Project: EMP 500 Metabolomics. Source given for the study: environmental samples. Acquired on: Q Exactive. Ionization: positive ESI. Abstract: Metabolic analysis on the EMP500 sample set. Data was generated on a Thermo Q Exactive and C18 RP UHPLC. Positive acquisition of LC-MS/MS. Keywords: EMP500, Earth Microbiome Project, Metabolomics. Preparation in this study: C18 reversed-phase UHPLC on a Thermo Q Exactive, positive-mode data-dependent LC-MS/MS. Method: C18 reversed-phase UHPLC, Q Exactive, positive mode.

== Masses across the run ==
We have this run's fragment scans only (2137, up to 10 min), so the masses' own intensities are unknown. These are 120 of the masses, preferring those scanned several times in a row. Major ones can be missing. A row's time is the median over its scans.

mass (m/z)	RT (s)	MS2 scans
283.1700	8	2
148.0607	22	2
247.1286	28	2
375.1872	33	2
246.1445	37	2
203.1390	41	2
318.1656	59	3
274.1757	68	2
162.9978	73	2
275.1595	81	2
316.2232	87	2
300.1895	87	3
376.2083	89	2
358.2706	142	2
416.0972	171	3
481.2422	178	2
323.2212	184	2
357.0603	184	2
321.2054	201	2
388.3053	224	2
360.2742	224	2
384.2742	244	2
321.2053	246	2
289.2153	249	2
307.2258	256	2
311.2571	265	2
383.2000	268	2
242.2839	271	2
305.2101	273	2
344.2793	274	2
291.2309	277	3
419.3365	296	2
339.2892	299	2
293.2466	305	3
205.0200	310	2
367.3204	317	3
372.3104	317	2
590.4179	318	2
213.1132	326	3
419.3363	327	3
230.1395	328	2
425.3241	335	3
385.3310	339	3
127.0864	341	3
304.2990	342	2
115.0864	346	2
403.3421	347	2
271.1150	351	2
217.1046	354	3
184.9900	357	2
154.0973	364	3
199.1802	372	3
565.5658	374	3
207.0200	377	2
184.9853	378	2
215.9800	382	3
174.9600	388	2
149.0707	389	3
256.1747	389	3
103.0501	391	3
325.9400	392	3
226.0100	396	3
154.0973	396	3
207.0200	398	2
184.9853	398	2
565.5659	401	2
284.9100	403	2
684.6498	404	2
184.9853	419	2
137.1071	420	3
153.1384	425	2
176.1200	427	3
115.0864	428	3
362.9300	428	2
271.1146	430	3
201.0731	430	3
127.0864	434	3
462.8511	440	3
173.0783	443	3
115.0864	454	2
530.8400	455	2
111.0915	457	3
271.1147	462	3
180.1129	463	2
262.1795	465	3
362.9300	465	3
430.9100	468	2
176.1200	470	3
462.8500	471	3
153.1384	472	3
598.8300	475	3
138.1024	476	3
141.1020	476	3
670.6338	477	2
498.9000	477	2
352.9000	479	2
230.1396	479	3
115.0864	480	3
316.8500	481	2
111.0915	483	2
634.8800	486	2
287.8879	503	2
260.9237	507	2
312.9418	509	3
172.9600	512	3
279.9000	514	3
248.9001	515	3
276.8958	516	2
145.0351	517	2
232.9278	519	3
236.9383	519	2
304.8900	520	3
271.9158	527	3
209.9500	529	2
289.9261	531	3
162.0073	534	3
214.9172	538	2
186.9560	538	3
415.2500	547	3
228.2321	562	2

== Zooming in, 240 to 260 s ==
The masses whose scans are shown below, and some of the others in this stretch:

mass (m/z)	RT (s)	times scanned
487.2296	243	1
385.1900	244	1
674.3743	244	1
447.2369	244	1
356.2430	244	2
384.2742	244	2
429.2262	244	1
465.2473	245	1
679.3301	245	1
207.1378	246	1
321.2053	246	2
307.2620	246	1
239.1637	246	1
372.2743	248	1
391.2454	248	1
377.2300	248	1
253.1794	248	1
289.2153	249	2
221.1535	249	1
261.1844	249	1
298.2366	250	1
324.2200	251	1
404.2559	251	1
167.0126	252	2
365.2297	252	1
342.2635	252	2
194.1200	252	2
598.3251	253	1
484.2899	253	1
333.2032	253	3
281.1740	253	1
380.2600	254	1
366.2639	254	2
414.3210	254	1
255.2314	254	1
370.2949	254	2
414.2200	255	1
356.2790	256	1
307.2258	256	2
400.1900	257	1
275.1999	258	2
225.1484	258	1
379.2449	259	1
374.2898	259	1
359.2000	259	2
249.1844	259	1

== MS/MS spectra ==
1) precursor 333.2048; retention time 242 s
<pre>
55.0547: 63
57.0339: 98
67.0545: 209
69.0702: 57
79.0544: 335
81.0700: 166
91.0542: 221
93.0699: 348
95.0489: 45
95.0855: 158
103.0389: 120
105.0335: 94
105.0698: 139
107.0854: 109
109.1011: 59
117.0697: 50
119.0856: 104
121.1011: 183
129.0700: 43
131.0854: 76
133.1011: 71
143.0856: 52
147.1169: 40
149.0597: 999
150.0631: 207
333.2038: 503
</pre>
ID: Composition C20H29O4+; not identified further. Estimated probability 0.99.
Assigned peaks: 333.2038 C20H29O4+ precursor | 149.0597 C9H9O2+ | 147.1169 C11H15+ | 143.0856 C11H11+ | 133.1011 C10H13+ | 131.0854 C10H11+ | 129.0700 C10H9+ | 121.1011 C9H13+ | 119.0856 C9H11+ | 117.0697 C9H9+ | 109.1011 C8H13+ | 107.0854 C8H11+ | 105.0698 C8H9+ | 105.0335 C7H5O+ | 103.0389 C4H7O3+ | 95.0855 C7H11+ | 95.0489 C6H7O+ | 93.0699 C7H9+ | 91.0542 C7H7+ | 81.0700 C6H9+ | 79.0544 C6H7+ | 69.0702 C5H9+ | 67.0545 C5H7+ | 57.0339 C3H5O+ | 55.0547 C4H7+

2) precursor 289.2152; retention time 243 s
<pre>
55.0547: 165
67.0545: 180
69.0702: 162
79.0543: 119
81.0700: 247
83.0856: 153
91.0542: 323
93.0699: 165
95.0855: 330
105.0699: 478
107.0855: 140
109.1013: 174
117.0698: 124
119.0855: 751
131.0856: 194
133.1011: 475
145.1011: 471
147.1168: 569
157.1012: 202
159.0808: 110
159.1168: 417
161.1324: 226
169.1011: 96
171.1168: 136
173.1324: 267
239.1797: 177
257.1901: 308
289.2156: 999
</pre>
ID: Composition C19H29O2+; not identified further. Estimated probability 1.00.
Assigned peaks: 289.2156 C19H29O2+ precursor | 257.1901 C18H25O+ | 239.1797 C18H23+ | 173.1324 C13H17+ | 171.1168 C13H15+ | 161.1324 C12H17+ | 159.1168 C12H15+ | 159.0808 C11H11O+ | 157.1012 C12H13+ | 147.1168 C11H15+ | 145.1011 C11H13+ | 133.1011 C10H13+ | 131.0856 C10H11+ | 119.0855 C9H11+ | 117.0698 C9H9+ | 109.1013 C8H13+ | 107.0855 C8H11+ | 105.0699 C8H9+ | 95.0855 C7H11+ | 93.0699 C7H9+ | 91.0542 C7H7+ | 83.0856 C6H11+ | 81.0700 C6H9+ | 79.0543 C6H7+ | 69.0702 C5H9+ | 67.0545 C5H7+ | 55.0547 C4H7+

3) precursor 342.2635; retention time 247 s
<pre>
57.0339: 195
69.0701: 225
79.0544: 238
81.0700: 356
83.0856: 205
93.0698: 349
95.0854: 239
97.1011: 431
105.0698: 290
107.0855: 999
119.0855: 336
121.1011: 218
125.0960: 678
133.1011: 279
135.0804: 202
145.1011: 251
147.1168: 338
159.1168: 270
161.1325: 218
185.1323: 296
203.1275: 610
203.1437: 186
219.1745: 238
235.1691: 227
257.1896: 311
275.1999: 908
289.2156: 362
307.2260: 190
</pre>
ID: Likely formula C19H32O4 ([M+NH4]+, ion C19H36NO4+). Estimated probability 0.95.
Assigned peaks: 307.2260 C19H31O3+ | 289.2156 C19H29O2+ | 275.1999 C18H27O2+ | 257.1896 C18H25O+ | 203.1275 C10H19O4+ | 185.1323 C14H17+ | 161.1325 C12H17+ | 159.1168 C12H15+ | 147.1168 C11H15+ | 145.1011 C11H13+ | 135.0804 C9H11O+ | 133.1011 C10H13+ | 125.0960 C8H13O+ | 121.1011 C9H13+ | 119.0855 C9H11+ | 107.0855 C8H11+ | 105.0698 C8H9+ | 97.1011 C7H13+ | 95.0854 C7H11+ | 93.0698 C7H9+ | 83.0856 C6H11+ | 81.0700 C6H9+ | 79.0544 C6H7+ | 69.0701 C5H9+ | 57.0339 C3H5O+

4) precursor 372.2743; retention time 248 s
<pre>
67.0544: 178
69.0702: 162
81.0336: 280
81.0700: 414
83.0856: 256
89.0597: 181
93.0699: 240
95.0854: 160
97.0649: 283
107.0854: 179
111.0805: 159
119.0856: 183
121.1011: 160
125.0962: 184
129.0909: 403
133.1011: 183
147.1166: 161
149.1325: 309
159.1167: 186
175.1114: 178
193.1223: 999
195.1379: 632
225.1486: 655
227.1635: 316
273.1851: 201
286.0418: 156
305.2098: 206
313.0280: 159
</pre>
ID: Likely formula C20H34O5 ([M+NH4]+, ion C20H38NO5+). Estimated probability 0.95.
Assigned peaks: 305.2098 C19H29O3+ | 273.1851 C18H25O2+ | 227.1635 C13H23O3+ | 225.1486 C13H21O3+ | 195.1379 C12H19O2+ | 193.1223 C12H17O2+ | 175.1114 C12H15O+ | 159.1167 C12H15+ | 149.1325 C11H17+ | 147.1166 C11H15+ | 133.1011 C10H13+ | 129.0909 C7H13O2+ | 125.0962 C8H13O+ | 121.1011 C9H13+ | 119.0856 C9H11+ | 111.0805 C7H11O+ | 107.0854 C8H11+ | 97.0649 C6H9O+ | 95.0854 C7H11+ | 93.0699 C7H9+ | 83.0856 C6H11+ | 81.0700 C6H9+ | 81.0336 C5H5O+ | 69.0702 C5H9+ | 67.0544 C5H7+

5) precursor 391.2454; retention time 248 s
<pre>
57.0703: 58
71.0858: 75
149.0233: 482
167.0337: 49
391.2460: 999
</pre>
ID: Likely formula C21H36O5 ([M+Na]+, ion C21H36NaO5+). This scan alone may not settle the call. Estimated probability 0.87.
Assigned peaks: 391.2460 C21H36NaO5+ precursor | 167.0337 C8H7O4+ | 149.0233 C8H5O3+ | 71.0858 C5H11+ | 57.0703 C4H9+

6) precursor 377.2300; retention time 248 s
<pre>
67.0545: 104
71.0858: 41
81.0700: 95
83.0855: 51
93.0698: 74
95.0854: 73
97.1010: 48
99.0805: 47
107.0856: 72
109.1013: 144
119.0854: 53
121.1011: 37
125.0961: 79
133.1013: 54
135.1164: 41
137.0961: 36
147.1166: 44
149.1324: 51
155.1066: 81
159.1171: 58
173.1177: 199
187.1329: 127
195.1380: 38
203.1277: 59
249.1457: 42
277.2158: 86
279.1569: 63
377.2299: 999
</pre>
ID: Appears at about the same time as scan 4, and the two masses fit one molecule, C20H34O5, as [M+NH4]+ there and [M+Na]+ here. Going by this scan only: Ion formula probably C22H33O5+. This scan alone may not settle the call. Estimated probability 0.83.
Assigned peaks: 377.2299 C22H33O5+ precursor | 277.2158 C18H29O2+ | 203.1277 C10H19O4+ | 195.1380 C12H19O2+ | 187.1329 C10H19O3+ | 173.1177 C9H17O3+ | 159.1171 C12H15+ | 155.1066 C9H15O2+ | 149.1324 C11H17+ | 147.1166 C11H15+ | 137.0961 C9H13O+ | 135.1164 C10H15+ | 133.1013 C10H13+ | 125.0961 C8H13O+ | 121.1011 C9H13+ | 119.0854 C9H11+ | 109.1013 C8H13+ | 107.0856 C8H11+ | 99.0805 C6H11O+ | 97.1010 C7H13+ | 95.0854 C7H11+ | 93.0698 C7H9+ | 83.0855 C6H11+ | 81.0700 C6H9+ | 71.0858 C5H11+ | 67.0545 C5H7+

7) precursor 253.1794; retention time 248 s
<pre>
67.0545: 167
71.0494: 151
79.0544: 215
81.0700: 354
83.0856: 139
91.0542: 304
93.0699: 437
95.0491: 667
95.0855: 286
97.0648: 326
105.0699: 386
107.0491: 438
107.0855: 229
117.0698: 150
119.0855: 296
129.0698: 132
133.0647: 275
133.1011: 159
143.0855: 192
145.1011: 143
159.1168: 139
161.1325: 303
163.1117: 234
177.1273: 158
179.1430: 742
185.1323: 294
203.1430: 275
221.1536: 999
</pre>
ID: Likely formula C15H24O3 ([M+H]+, ion C15H25O3+). Estimated probability 0.76.
Assigned peaks: 221.1536 C14H21O2+ | 203.1430 C14H19O+ | 185.1323 C14H17+ | 179.1430 C12H19O+ | 177.1273 C12H17O+ | 163.1117 C11H15O+ | 161.1325 C12H17+ | 159.1168 C12H15+ | 133.1011 C10H13+ | 133.0647 C9H9O+ | 129.0698 C10H9+ | 119.0855 C9H11+ | 117.0698 C9H9+ | 107.0855 C8H11+ | 107.0491 C7H7O+ | 105.0699 C8H9+ | 97.0648 C6H9O+ | 95.0855 C7H11+ | 95.0491 C6H7O+ | 93.0699 C7H9+ | 91.0542 C7H7+ | 83.0856 C6H11+ | 81.0700 C6H9+ | 79.0544 C6H7+ | 71.0494 C4H7O+ | 67.0545 C5H7+

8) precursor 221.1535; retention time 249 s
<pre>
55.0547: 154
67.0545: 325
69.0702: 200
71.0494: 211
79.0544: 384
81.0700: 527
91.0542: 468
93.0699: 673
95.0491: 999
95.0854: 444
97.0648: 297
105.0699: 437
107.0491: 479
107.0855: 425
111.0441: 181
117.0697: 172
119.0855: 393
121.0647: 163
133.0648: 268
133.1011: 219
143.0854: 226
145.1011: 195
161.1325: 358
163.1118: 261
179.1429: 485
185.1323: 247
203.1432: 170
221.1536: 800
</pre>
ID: Composition C14H21O2+; not identified further. Estimated probability 1.00.
Assigned peaks: 221.1536 C14H21O2+ precursor | 203.1432 C14H19O+ | 185.1323 C14H17+ | 179.1429 C12H19O+ | 163.1118 C11H15O+ | 161.1325 C12H17+ | 145.1011 C11H13+ | 143.0854 C11H11+ | 133.1011 C10H13+ | 133.0648 C9H9O+ | 121.0647 C8H9O+ | 119.0855 C9H11+ | 117.0697 C9H9+ | 111.0441 C6H7O2+ | 107.0855 C8H11+ | 107.0491 C7H7O+ | 105.0699 C8H9+ | 97.0648 C6H9O+ | 95.0854 C7H11+ | 95.0491 C6H7O+ | 93.0699 C7H9+ | 91.0542 C7H7+ | 81.0700 C6H9+ | 79.0544 C6H7+ | 71.0494 C4H7O+ | 69.0702 C5H9+ | 67.0545 C5H7+ | 55.0547 C4H7+

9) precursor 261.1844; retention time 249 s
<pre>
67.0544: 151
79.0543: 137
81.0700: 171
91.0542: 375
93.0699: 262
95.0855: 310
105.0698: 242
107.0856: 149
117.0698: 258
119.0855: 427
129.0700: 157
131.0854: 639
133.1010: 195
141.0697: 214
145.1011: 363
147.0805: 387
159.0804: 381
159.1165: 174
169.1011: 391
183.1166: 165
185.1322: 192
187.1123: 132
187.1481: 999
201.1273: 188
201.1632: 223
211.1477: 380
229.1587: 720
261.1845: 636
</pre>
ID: Composition C17H25O2+; not identified further. Estimated probability 1.00.
Assigned peaks: 261.1845 C17H25O2+ precursor | 229.1587 C16H21O+ | 211.1477 C16H19+ | 201.1632 C15H21+ | 201.1273 C14H17O+ | 187.1481 C14H19+ | 187.1123 C13H15O+ | 185.1322 C14H17+ | 183.1166 C14H15+ | 159.1165 C12H15+ | 159.0804 C11H11O+ | 147.0805 C10H11O+ | 145.1011 C11H13+ | 141.0697 C11H9+ | 133.1010 C10H13+ | 131.0854 C10H11+ | 129.0700 C10H9+ | 119.0855 C9H11+ | 117.0698 C9H9+ | 107.0856 C8H11+ | 105.0698 C8H9+ | 95.0855 C7H11+ | 93.0699 C7H9+ | 91.0542 C7H7+ | 81.0700 C6H9+ | 79.0543 C6H7+ | 67.0544 C5H7+

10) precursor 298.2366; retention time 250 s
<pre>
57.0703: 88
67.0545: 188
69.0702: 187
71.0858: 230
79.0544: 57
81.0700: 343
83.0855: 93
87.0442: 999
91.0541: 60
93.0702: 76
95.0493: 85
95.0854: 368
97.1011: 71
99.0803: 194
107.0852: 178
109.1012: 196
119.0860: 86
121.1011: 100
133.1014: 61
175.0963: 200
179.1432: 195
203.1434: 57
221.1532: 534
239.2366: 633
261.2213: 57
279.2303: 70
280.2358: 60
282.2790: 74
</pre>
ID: Composition C17H32NO3+; not identified further. Estimated probability 0.99.
Assigned peaks: 239.2366 C16H31O+ | 221.1532 C14H21O2+ | 203.1434 C14H19O+ | 179.1432 C12H19O+ | 133.1014 C10H13+ | 121.1011 C9H13+ | 119.0860 C9H11+ | 109.1012 C8H13+ | 107.0852 C8H11+ | 99.0803 C6H11O+ | 97.1011 C7H13+ | 95.0854 C7H11+ | 95.0493 C6H7O+ | 93.0702 C7H9+ | 91.0541 C7H7+ | 87.0442 C4H7O2+ | 83.0855 C6H11+ | 81.0700 C6H9+ | 79.0544 C6H7+ | 71.0858 C5H11+ | 69.0702 C5H9+ | 67.0545 C5H7+ | 57.0703 C4H9+

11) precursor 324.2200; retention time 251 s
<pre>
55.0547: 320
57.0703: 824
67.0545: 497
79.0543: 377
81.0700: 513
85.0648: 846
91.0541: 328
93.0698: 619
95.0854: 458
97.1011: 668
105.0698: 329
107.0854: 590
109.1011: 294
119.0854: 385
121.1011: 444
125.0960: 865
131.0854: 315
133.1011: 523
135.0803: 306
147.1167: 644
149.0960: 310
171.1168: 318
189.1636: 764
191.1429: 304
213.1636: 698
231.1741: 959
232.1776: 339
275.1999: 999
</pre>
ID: By mass alone: 147.1167 C11H15+, 133.1011 C10H13+, 131.0854 C10H11+, 121.1011 C9H13+, 119.0854 C9H11+, 109.1011 C8H13+, 107.0854 C8H11+, 105.0698 C8H9+, 97.1011 C7H13+, 95.0854 C7H11+, 93.0698 C7H9+, 91.0541 C7H7+, 81.0700 C6H9+, 79.0543 C6H7+, 67.0545 C5H7+, 57.0703 C4H9+, 55.0547 C4H7+.

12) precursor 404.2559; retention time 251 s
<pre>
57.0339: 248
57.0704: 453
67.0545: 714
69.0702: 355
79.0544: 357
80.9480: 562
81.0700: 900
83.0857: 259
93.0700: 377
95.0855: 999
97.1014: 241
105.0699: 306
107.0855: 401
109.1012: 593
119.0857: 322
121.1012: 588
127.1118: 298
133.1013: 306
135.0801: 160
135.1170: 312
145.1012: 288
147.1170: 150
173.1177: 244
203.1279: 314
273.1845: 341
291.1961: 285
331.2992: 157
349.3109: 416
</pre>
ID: By mass alone: 173.1177 C9H17O3+, 147.1170 C11H15+, 145.1012 C11H13+, 135.1170 C10H15+, 133.1013 C10H13+, 121.1012 C9H13+, 119.0857 C9H11+, 109.1012 C8H13+, 107.0855 C8H11+, 105.0699 C8H9+, 97.1014 C7H13+, 95.0855 C7H11+, 93.0700 C7H9+, 83.0857 C6H11+, 81.0700 C6H9+, 79.0544 C6H7+, 69.0702 C5H9+, 67.0545 C5H7+, 57.0704 C4H9+, 57.0339 C3H5O+.

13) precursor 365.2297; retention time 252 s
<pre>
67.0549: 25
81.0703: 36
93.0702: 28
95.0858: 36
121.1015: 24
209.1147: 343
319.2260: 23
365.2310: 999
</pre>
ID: Likely formula C19H34O5 ([M+Na]+, ion C19H34NaO5+). Estimated probability 0.97.
Assigned peaks: 365.2310 C19H34NaO5+ precursor | 319.2260 C18H32NaO3+ | 209.1147 C10H18NaO3+ | 121.1015 C9H13+ | 95.0858 C7H11+ | 93.0702 C7H9+ | 81.0703 C6H9+ | 67.0549 C5H7+

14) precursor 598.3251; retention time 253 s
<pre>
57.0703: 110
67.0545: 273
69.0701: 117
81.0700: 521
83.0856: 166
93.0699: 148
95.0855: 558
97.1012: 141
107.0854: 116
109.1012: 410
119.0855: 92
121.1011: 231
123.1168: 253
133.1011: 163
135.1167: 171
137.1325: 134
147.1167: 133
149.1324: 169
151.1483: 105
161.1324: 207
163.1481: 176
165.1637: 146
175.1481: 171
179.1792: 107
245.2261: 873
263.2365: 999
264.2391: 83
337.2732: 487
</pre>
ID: A weak lead: SQMG 18:2, C27H48O11S, [M+NH4]+. Estimated probability 0.57.
Assigned peaks: 337.2732 C21H37O3+ | 263.2365 C18H31O+ | 245.2261 C18H29+ | 179.1792 C13H23+ | 175.1481 C13H19+ | 165.1637 C12H21+ | 163.1481 C12H19+ | 161.1324 C12H17+ | 151.1483 C11H19+ | 149.1324 C11H17+ | 147.1167 C11H15+ | 137.1325 C10H17+ | 135.1167 C10H15+ | 133.1011 C10H13+ | 123.1168 C9H15+ | 121.1011 C9H13+ | 119.0855 C9H11+ | 109.1012 C8H13+ | 107.0854 C8H11+ | 97.1012 C7H13+ | 95.0855 C7H11+ | 93.0699 C7H9+ | 83.0856 C6H11+ | 81.0700 C6H9+ | 69.0701 C5H9+ | 67.0545 C5H7+ | 57.0703 C4H9+

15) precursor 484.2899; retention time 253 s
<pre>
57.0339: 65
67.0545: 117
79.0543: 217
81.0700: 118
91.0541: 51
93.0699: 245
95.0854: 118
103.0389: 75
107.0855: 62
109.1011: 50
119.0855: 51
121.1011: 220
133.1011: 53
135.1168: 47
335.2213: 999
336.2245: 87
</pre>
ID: Likely formula C25H38O8 ([M+NH4]+, ion C25H42NO8+). Estimated probability 0.77.
Assigned peaks: 335.2213 C20H31O4+ | 135.1168 C10H15+ | 133.1011 C10H13+ | 121.1011 C9H13+ | 119.0855 C9H11+ | 109.1011 C8H13+ | 107.0855 C8H11+ | 103.0389 C4H7O3+ | 95.0854 C7H11+ | 93.0699 C7H9+ | 91.0541 C7H7+ | 81.0700 C6H9+ | 79.0543 C6H7+ | 67.0545 C5H7+ | 57.0339 C3H5O+

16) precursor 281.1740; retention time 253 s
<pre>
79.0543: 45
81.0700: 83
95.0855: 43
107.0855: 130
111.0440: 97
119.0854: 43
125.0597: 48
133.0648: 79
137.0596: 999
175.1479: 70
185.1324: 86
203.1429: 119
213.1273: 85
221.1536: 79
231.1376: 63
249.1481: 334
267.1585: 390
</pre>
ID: Likely formula C16H24O4 ([M+H]+, ion C16H25O4+). Estimated probability 0.86.
Assigned peaks: 267.1585 C15H23O4+ | 249.1481 C15H21O3+ | 231.1376 C15H19O2+ | 221.1536 C14H21O2+ | 213.1273 C15H17O+ | 203.1429 C14H19O+ | 185.1324 C14H17+ | 175.1479 C13H19+ | 137.0596 C8H9O2+ | 133.0648 C9H9O+ | 125.0597 C7H9O2+ | 119.0854 C9H11+ | 111.0440 C6H7O2+ | 107.0855 C8H11+ | 95.0855 C7H11+ | 81.0700 C6H9+ | 79.0543 C6H7+

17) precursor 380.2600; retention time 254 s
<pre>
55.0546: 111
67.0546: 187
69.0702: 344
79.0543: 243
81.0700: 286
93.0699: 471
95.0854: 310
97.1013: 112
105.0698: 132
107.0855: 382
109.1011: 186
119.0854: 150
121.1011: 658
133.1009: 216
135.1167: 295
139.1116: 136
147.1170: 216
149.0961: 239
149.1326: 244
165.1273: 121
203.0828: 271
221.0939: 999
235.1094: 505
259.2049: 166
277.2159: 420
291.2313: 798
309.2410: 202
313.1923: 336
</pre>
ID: By mass alone: 149.1326 C11H17+, 147.1170 C11H15+, 135.1167 C10H15+, 133.1009 C10H13+, 121.1011 C9H13+, 119.0854 C9H11+, 109.1011 C8H13+, 107.0855 C8H11+, 105.0698 C8H9+, 97.1013 C7H13+, 95.0854 C7H11+, 93.0699 C7H9+, 81.0700 C6H9+, 79.0543 C6H7+, 69.0702 C5H9+, 67.0546 C5H7+, 55.0546 C4H7+.

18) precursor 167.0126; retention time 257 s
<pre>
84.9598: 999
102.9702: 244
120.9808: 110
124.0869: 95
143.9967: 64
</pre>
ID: Reads as inorganic or metal-containing ion. Estimated probability 0.80.

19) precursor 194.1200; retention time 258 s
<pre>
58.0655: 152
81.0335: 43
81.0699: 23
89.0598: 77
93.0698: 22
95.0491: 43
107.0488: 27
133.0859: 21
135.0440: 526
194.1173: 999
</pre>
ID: Likely formula C11H15NO2 ([M+H]+, ion C11H16NO2+). Estimated probability 0.81.
Assigned peaks: 194.1173 C11H16NO2+ precursor | 135.0440 C8H7O2+ | 107.0488 C7H7O+ | 95.0491 C6H7O+ | 93.0698 C7H9+ | 81.0699 C6H9+ | 81.0335 C5H5O+ | 58.0655 C3H8N+
Ranked candidates for C11H15NO2 [M+H]+: Butyl 4-aminobenzoate, CCCCOC(=O)c1ccc(N)cc1 (20%) | pentyl pyridine-4-carboxylate, CCCCCOC(=O)c1ccncc1 (4%) | other (76%)

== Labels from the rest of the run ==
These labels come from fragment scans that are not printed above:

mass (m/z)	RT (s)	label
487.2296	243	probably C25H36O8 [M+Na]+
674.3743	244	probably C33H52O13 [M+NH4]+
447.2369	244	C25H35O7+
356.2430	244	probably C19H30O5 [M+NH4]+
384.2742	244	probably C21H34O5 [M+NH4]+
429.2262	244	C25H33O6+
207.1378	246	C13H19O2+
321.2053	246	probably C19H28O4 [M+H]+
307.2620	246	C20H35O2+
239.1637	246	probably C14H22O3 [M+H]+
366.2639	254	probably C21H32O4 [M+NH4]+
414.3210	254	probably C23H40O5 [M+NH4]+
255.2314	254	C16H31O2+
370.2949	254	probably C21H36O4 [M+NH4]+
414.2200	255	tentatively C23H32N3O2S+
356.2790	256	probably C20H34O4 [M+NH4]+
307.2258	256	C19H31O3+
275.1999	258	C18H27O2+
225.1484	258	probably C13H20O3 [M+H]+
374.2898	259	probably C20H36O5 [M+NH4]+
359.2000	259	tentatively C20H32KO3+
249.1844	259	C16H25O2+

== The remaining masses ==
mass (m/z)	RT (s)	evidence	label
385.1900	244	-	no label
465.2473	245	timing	probably [M+H]+ of the molecule that gives 487.2296 (C25H36O8)
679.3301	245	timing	probably [M+Na]+ of the molecule that gives 674.3743 (C33H52O13)
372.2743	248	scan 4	probably C20H34O5 [M+NH4]+
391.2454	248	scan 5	probably C21H36O5 [M+Na]+
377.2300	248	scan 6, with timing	tentatively C22H33O5+, though it may just be [M+Na]+ of the molecule that gives 372.2743 (C20H34O5)
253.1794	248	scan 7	probably C15H24O3 [M+H]+
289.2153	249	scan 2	C19H29O2+
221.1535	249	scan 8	C14H21O2+
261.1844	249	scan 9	C17H25O2+
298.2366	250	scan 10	C17H32NO3+
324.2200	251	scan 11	no label
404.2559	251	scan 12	no label
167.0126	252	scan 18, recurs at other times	probably an inorganic or metal-containing ion (perhaps background, or a peak's tail)
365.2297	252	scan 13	probably C19H34O5 [M+Na]+
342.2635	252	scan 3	probably C19H32O4 [M+NH4]+
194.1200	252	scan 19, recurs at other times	probably C11H15NO2 [M+H]+ (perhaps background, or a peak's tail)
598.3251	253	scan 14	tentatively SQMG 18:2, C27H48O11S [M+NH4]+
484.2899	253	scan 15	probably C25H38O8 [M+NH4]+
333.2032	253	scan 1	C20H29O4+
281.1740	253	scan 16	probably C16H24O4 [M+H]+
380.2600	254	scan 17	no label
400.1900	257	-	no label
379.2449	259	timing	probably [M+Na]+ of the molecule that gives 374.2898 (C20H36O5)

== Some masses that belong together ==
- At 243 s, 2 masses probably come from one molecule, C25H36O8: 487.2296 [M+Na]+ and 465.2473 [M+H]+.
- At 244 s, 2 masses probably come from one molecule, C33H52O13: 674.3743 [M+NH4]+ and 679.3301 [M+Na]+.
- At 259 s, 2 masses probably come from one molecule, C20H36O5: 374.2898 [M+NH4]+ and 379.2449 [M+Na]+.